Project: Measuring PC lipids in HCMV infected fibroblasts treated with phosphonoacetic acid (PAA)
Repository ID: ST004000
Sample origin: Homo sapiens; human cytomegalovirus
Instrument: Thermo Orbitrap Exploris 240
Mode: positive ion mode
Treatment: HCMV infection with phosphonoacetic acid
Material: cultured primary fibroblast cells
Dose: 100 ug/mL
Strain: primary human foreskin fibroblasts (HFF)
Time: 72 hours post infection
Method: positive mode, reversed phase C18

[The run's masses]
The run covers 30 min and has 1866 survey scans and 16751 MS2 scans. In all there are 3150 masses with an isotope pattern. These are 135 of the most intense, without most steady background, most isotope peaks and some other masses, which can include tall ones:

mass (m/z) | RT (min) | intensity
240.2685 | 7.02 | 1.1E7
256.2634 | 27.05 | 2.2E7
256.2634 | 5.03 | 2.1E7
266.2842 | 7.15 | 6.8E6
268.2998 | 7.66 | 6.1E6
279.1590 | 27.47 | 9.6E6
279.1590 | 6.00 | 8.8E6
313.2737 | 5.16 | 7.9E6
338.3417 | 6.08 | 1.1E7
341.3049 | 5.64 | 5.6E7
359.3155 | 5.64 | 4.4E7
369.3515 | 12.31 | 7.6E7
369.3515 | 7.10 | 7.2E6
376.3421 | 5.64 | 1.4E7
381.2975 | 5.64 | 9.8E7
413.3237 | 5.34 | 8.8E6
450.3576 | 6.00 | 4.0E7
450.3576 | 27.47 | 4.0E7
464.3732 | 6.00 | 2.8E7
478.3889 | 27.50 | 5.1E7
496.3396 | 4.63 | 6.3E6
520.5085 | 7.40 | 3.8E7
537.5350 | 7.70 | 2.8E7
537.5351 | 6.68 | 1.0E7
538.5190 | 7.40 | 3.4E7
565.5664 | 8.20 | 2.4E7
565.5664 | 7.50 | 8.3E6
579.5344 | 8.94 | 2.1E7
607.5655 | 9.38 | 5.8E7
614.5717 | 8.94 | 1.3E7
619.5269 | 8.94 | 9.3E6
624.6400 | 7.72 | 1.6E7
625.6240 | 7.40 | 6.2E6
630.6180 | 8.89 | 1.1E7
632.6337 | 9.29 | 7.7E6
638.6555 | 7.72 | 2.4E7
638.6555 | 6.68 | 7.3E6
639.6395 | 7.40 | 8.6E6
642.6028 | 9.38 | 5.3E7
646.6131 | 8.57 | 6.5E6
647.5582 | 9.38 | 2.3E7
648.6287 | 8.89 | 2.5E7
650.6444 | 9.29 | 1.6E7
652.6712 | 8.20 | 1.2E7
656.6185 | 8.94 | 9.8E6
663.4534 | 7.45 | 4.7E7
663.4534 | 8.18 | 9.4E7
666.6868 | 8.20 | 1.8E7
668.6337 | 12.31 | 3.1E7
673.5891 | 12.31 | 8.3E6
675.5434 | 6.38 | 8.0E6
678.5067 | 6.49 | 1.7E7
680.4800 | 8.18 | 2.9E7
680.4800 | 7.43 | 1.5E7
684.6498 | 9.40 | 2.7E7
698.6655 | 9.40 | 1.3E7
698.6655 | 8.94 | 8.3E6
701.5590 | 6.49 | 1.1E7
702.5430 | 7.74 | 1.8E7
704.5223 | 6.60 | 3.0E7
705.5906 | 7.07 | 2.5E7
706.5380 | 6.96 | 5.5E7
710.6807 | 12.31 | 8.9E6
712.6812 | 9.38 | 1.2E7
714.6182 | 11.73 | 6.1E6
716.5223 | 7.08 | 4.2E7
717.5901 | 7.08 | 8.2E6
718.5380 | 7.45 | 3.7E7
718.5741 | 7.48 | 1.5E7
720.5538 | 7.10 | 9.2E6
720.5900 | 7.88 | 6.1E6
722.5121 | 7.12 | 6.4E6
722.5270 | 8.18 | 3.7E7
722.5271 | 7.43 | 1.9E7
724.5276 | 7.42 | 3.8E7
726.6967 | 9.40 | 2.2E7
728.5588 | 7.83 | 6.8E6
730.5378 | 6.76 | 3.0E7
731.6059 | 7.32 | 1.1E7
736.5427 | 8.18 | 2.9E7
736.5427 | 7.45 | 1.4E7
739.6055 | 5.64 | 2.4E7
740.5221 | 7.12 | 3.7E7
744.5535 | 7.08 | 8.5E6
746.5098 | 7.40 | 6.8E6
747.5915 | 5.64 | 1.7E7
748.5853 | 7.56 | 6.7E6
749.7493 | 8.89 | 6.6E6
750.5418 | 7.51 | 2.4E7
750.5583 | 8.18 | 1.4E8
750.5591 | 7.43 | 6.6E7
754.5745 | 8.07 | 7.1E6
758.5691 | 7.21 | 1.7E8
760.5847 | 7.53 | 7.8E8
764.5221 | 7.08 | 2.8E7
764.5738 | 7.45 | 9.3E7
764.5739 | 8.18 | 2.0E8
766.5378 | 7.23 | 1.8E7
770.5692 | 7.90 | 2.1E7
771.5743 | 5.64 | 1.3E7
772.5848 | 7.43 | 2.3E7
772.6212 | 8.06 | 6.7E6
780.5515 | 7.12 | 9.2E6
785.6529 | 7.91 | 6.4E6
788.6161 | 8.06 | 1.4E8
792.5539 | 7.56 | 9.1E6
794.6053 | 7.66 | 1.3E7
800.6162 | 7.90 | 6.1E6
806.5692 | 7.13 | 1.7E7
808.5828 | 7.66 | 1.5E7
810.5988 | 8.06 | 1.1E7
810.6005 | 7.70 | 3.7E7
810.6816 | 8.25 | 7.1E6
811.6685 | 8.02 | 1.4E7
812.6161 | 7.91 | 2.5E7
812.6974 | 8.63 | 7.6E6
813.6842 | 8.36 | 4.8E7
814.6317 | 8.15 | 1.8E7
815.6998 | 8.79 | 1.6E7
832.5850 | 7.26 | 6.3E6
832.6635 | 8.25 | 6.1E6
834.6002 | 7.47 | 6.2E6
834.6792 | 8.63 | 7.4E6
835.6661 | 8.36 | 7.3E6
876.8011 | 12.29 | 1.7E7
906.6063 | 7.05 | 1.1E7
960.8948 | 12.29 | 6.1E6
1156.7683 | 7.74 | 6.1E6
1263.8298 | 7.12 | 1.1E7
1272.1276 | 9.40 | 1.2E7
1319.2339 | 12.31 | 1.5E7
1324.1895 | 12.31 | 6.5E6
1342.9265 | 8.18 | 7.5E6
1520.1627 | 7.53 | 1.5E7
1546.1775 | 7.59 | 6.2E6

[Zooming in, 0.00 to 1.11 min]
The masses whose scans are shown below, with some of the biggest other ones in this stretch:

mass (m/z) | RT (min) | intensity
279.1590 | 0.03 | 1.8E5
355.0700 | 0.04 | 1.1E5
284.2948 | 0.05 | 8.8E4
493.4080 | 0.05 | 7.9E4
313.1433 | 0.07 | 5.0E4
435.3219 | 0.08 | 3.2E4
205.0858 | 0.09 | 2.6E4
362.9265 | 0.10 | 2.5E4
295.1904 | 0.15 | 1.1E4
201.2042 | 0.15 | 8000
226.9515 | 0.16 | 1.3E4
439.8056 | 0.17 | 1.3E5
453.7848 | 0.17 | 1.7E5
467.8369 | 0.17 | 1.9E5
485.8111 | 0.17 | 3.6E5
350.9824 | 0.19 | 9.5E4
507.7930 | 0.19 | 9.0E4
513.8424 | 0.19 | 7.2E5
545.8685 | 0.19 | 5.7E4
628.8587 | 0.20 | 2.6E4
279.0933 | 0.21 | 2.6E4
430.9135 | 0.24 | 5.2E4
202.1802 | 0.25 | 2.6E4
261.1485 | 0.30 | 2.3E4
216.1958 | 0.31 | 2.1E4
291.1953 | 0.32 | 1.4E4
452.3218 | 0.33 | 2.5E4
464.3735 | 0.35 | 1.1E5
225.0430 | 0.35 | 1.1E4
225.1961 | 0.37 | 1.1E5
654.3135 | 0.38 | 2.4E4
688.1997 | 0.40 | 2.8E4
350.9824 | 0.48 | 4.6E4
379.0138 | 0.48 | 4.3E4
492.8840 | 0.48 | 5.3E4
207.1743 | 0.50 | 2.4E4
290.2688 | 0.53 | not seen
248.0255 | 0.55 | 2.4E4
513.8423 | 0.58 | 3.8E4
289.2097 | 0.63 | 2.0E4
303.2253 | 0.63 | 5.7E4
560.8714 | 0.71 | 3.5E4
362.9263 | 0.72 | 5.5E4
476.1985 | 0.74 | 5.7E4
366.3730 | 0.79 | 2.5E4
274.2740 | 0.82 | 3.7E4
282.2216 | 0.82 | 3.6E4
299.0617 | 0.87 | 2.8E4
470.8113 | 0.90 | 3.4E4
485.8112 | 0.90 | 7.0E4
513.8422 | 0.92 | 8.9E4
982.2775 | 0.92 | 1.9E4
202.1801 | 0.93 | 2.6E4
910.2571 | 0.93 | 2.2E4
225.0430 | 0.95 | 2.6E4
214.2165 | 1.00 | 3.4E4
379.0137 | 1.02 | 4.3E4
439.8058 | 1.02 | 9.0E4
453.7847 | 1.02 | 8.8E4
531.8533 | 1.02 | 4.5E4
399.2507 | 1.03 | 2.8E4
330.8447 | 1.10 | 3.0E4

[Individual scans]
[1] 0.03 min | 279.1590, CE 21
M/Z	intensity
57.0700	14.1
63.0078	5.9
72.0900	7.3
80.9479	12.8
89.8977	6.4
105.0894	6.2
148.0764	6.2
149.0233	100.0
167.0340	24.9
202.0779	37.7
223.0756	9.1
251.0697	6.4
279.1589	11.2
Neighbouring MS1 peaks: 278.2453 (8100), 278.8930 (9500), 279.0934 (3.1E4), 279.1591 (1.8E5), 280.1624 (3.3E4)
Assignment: Composition C16H23O4+; not identified further. Class: Benzene and substituted derivatives. This scan alone may not settle the call.
Ranked candidates for C16H22O4 [M+H]+: O=C1CCC2(CC1)OOC1(O2)C2CC3CC(C2)CC1C3 (0.12); Octyl hydrogen phthalate, CCCCCCCCOC(=O)c1ccccc1C(=O)O (0.04); Diisobutyl phthalate, CC(C)COC(=O)c1ccccc1C(=O)OCC(C)C (0.04); Dibutyl phthalate, CCCCOC(=O)c1ccccc1C(=O)OCCCC (0.03); other (0.77)

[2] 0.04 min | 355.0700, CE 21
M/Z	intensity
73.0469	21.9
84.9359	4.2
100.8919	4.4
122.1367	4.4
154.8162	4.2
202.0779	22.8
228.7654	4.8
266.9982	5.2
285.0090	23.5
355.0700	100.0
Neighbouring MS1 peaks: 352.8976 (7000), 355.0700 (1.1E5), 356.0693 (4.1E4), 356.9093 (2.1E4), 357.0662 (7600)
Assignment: Likely siloxane background ion.

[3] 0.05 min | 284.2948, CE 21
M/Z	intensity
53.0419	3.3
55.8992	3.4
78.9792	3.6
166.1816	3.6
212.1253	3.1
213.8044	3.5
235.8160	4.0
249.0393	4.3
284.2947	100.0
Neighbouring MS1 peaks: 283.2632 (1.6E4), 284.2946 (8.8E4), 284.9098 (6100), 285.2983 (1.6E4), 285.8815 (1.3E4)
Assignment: Ion formula probably C18H38NO+.

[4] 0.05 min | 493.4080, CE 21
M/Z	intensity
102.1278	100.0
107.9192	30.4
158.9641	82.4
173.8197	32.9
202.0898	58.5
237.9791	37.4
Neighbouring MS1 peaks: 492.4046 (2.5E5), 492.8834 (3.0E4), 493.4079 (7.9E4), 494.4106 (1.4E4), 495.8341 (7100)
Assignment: Ion formula probably C30H54NO4+. The selected precursor is its M+1 isotope peak.

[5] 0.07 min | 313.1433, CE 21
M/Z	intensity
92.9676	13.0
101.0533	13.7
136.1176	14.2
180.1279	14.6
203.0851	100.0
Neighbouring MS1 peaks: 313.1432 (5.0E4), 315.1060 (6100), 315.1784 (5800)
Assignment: Ion formula probably C19H21O4+.

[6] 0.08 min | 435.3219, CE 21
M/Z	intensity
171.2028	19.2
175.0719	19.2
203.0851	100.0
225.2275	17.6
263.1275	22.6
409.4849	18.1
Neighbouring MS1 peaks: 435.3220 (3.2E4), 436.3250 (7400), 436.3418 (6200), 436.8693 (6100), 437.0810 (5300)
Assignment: Candidate ion formulas, none certain: C25H43N2O4+ 0.42.

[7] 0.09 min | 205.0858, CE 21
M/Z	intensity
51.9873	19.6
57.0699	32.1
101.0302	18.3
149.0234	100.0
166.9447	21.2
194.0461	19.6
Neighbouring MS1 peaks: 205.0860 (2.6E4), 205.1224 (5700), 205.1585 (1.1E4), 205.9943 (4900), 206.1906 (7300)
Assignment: Mass differences fit C4H8 to 149.0234. Fragments: 149.0234 C8H5O3+, 57.0699 C4H9+. Composition C12H13O3+; not identified further.

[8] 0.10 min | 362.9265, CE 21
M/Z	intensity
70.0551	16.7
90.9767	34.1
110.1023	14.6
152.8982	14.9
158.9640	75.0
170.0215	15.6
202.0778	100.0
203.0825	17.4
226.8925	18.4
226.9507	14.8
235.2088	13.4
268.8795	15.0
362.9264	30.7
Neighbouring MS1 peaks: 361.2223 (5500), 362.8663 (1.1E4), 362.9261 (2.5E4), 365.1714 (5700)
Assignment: Likely salt cluster ion.

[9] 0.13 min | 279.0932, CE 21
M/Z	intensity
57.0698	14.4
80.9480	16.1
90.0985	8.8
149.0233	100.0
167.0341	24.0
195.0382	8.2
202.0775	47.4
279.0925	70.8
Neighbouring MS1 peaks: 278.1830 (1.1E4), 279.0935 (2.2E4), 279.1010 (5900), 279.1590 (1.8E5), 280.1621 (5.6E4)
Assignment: Ion formula probably C18H16OP+. The call may need more than this one scan. The spectrum may be mixed.

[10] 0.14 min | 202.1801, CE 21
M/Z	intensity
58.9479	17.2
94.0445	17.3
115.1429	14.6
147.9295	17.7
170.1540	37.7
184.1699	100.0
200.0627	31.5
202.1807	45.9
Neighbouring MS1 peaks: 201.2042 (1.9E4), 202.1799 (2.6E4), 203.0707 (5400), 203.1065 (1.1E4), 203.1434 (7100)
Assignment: Mass differences fit H2O to 184.1699, CH4O to 170.1540. C11H24NO2+; most likely C11H23NO2 as [M+H]+. No structure assigned. This scan alone may not settle the call.
Ranked candidates for C11H23NO2 [M+H]+: 11-aminoundecanoicacid, NCCCCCCCCCCC(=O)O (0.27); other (0.73)

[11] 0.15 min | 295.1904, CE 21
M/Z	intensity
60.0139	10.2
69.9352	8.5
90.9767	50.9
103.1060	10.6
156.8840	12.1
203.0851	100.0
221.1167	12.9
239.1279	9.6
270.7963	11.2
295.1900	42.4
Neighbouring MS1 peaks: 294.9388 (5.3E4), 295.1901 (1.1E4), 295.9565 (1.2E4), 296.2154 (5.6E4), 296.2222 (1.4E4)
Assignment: Ion formula probably C17H27O4+. This ion alone may not settle the call. Much of the strong signal is not assigned to this ion. The spectrum may be mixed.

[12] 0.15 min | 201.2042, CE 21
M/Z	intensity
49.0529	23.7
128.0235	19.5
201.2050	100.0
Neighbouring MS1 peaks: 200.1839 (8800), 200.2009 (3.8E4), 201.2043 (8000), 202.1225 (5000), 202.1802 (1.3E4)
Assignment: Composition C12H26NO+; not identified further. The selected precursor is its M+1 isotope peak.

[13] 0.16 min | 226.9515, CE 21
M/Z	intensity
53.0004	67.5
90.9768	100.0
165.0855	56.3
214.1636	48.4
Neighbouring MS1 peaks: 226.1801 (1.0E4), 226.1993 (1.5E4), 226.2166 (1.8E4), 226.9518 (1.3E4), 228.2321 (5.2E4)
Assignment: Likely salt cluster ion. This scan alone may not settle the call.

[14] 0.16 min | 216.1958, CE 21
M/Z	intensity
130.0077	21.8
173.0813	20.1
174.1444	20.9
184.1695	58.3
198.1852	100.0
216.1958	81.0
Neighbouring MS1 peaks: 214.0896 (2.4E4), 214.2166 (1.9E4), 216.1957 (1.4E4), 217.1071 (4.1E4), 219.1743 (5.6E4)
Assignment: Mass differences fit H2O to 198.1852, CH4O to 184.1695. Assigned product ions: 198.1852 C12H24NO+, 184.1695 C11H22NO+. C12H26NO2+; most likely C12H25NO2 as [M+H]+. No structure assigned.

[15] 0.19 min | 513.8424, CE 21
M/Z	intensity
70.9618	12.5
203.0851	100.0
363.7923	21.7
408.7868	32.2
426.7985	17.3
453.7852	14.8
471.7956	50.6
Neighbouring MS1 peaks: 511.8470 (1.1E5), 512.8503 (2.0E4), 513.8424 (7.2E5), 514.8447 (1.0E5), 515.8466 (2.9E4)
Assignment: Likely inorganic or metal-containing ion.

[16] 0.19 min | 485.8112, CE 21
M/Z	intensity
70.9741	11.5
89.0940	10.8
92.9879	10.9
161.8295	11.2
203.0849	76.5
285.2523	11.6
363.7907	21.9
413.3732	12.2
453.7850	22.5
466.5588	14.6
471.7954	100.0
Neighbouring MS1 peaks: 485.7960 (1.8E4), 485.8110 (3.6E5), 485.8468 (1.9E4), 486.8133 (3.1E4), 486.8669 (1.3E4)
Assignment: Likely inorganic or metal-containing ion.

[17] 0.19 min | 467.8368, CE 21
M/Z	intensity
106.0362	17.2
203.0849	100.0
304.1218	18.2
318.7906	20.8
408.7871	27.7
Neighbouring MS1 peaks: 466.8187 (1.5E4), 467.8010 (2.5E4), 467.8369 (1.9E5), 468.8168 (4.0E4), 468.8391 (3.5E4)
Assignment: Likely inorganic or metal-containing ion. This scan alone may not settle the call.

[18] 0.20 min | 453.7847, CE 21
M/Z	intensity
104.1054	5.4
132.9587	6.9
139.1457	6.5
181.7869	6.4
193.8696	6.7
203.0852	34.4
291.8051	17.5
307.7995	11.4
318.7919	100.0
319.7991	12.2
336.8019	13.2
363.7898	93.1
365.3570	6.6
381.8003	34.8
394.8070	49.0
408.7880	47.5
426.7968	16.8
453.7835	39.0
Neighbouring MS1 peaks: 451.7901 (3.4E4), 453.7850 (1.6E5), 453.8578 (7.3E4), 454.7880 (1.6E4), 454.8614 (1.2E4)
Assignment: Likely inorganic or metal-containing ion.

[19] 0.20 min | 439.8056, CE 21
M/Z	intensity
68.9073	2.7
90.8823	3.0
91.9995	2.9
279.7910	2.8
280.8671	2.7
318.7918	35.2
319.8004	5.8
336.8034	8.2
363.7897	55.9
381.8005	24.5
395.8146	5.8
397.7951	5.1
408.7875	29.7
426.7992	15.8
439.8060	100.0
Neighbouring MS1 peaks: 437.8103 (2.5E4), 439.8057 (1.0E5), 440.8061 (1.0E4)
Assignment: Likely inorganic or metal-containing ion.

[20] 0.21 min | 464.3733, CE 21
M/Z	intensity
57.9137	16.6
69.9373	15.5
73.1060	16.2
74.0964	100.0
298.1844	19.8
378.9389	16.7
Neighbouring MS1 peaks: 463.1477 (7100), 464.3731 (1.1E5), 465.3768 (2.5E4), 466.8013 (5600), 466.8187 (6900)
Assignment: Ion formula probably C28H50NO4+.

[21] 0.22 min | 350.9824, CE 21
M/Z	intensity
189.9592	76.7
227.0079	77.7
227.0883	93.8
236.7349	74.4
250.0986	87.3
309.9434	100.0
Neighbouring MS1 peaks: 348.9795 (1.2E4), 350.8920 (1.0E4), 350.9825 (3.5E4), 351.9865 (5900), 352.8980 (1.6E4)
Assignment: Likely inorganic or metal-containing ion. This scan alone may not settle the call.

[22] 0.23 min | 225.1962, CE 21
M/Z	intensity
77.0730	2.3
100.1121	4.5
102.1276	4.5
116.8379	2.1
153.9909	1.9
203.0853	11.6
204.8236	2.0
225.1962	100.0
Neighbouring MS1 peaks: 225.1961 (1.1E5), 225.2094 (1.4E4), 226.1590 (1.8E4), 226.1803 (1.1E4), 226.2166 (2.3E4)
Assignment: Composition C13H25N2O+; not identified further. This scan alone may not settle the call.

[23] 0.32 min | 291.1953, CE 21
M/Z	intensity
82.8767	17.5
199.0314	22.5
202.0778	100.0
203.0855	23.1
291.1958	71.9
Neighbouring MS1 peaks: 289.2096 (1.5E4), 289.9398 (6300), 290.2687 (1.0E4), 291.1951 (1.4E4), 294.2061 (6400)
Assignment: Ion formula probably C18H27O3+. Much of the strong signal is not assigned to this ion.

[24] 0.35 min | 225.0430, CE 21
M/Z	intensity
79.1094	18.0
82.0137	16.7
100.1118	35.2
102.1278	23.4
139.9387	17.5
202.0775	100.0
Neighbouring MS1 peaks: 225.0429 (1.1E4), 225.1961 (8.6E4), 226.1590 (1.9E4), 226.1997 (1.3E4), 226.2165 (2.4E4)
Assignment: Not annotated. The spectrum may be mixed.

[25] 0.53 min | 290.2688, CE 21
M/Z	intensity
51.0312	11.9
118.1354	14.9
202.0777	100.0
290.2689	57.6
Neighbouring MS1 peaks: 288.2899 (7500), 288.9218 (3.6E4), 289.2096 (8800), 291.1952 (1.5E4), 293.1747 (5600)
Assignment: Ion formula probably C16H36NO3+. Much of the strong signal is not assigned to this ion.

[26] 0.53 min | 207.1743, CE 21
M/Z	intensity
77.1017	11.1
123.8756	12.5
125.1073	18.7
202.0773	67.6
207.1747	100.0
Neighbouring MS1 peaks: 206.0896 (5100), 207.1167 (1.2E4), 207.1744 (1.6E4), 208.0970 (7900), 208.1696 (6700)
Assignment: Ion formula probably C14H23O+.

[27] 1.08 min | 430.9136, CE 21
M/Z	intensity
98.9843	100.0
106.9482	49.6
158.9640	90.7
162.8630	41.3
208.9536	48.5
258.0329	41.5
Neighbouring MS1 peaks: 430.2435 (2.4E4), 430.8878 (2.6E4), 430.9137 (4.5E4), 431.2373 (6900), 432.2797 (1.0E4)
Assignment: Likely salt cluster ion. The spectrum may be mixed.

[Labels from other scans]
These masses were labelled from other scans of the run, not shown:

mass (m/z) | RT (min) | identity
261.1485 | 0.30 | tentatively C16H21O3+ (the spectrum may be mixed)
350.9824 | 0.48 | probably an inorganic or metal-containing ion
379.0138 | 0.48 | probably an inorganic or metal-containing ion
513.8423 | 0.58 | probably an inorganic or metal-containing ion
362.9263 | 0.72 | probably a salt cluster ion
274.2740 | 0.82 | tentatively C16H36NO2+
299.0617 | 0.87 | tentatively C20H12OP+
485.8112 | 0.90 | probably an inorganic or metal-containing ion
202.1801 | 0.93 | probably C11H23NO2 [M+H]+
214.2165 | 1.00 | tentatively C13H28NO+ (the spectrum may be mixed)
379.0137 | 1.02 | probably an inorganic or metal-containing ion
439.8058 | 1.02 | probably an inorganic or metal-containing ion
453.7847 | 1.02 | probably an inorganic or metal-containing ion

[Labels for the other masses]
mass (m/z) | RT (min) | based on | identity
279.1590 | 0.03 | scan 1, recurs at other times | probably C16H23O4+ (perhaps background, or a peak's tail)
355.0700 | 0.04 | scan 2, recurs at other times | probably a siloxane background ion (perhaps background, or a peak's tail)
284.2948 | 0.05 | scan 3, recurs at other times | tentatively C18H38NO+ (perhaps background, or a peak's tail)
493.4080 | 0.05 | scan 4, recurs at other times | perhaps an isotope peak of C30H54NO4+ (perhaps background, or a peak's tail)
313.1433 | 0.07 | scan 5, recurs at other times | tentatively C19H21O4+ (perhaps background, or a peak's tail)
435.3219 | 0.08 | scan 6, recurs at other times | unlabelled (perhaps background, or a peak's tail)
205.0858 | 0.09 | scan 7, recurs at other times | C12H13O3+ (perhaps background, or a peak's tail)
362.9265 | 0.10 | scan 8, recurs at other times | probably a salt cluster ion (perhaps background, or a peak's tail)
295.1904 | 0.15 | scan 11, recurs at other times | tentatively C17H27O4+ (the spectrum may be mixed) (perhaps background, or a peak's tail)
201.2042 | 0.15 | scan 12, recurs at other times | perhaps an isotope peak of C12H26NO+ (perhaps background, or a peak's tail)
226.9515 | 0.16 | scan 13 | probably a salt cluster ion
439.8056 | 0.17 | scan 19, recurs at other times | probably an inorganic or metal-containing ion (perhaps background, or a peak's tail)
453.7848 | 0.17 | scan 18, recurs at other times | probably an inorganic or metal-containing ion (perhaps background, or a peak's tail)
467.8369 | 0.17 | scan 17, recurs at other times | probably an inorganic or metal-containing ion (perhaps background, or a peak's tail)
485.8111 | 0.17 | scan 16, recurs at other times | probably an inorganic or metal-containing ion (perhaps background, or a peak's tail)
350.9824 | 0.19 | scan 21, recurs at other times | probably an inorganic or metal-containing ion (perhaps background, or a peak's tail)
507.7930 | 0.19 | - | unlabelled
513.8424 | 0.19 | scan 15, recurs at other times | probably an inorganic or metal-containing ion (perhaps background, or a peak's tail)
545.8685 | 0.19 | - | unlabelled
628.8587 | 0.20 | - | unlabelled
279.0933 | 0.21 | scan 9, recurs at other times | tentatively C18H16OP+ (the spectrum may be mixed) (perhaps background, or a peak's tail)
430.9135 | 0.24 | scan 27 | probably a salt cluster ion
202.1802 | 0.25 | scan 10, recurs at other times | probably C11H23NO2 [M+H]+ (perhaps background, or a peak's tail)
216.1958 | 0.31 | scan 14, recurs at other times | probably C12H25NO2 [M+H]+ (perhaps background, or a peak's tail)
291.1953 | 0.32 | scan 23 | tentatively C18H27O3+ (the spectrum may be mixed)
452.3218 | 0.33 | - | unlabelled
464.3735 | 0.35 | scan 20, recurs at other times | tentatively C28H50NO4+ (perhaps background, or a peak's tail)
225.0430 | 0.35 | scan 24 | unlabelled
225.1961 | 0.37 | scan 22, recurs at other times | probably C13H25N2O+ (perhaps background, or a peak's tail)
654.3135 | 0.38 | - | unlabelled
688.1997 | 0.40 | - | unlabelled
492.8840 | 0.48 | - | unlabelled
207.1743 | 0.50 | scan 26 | tentatively C14H23O+
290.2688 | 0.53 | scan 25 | tentatively C16H36NO3+ (the spectrum may be mixed) (not in the survey scan, so doubtful)
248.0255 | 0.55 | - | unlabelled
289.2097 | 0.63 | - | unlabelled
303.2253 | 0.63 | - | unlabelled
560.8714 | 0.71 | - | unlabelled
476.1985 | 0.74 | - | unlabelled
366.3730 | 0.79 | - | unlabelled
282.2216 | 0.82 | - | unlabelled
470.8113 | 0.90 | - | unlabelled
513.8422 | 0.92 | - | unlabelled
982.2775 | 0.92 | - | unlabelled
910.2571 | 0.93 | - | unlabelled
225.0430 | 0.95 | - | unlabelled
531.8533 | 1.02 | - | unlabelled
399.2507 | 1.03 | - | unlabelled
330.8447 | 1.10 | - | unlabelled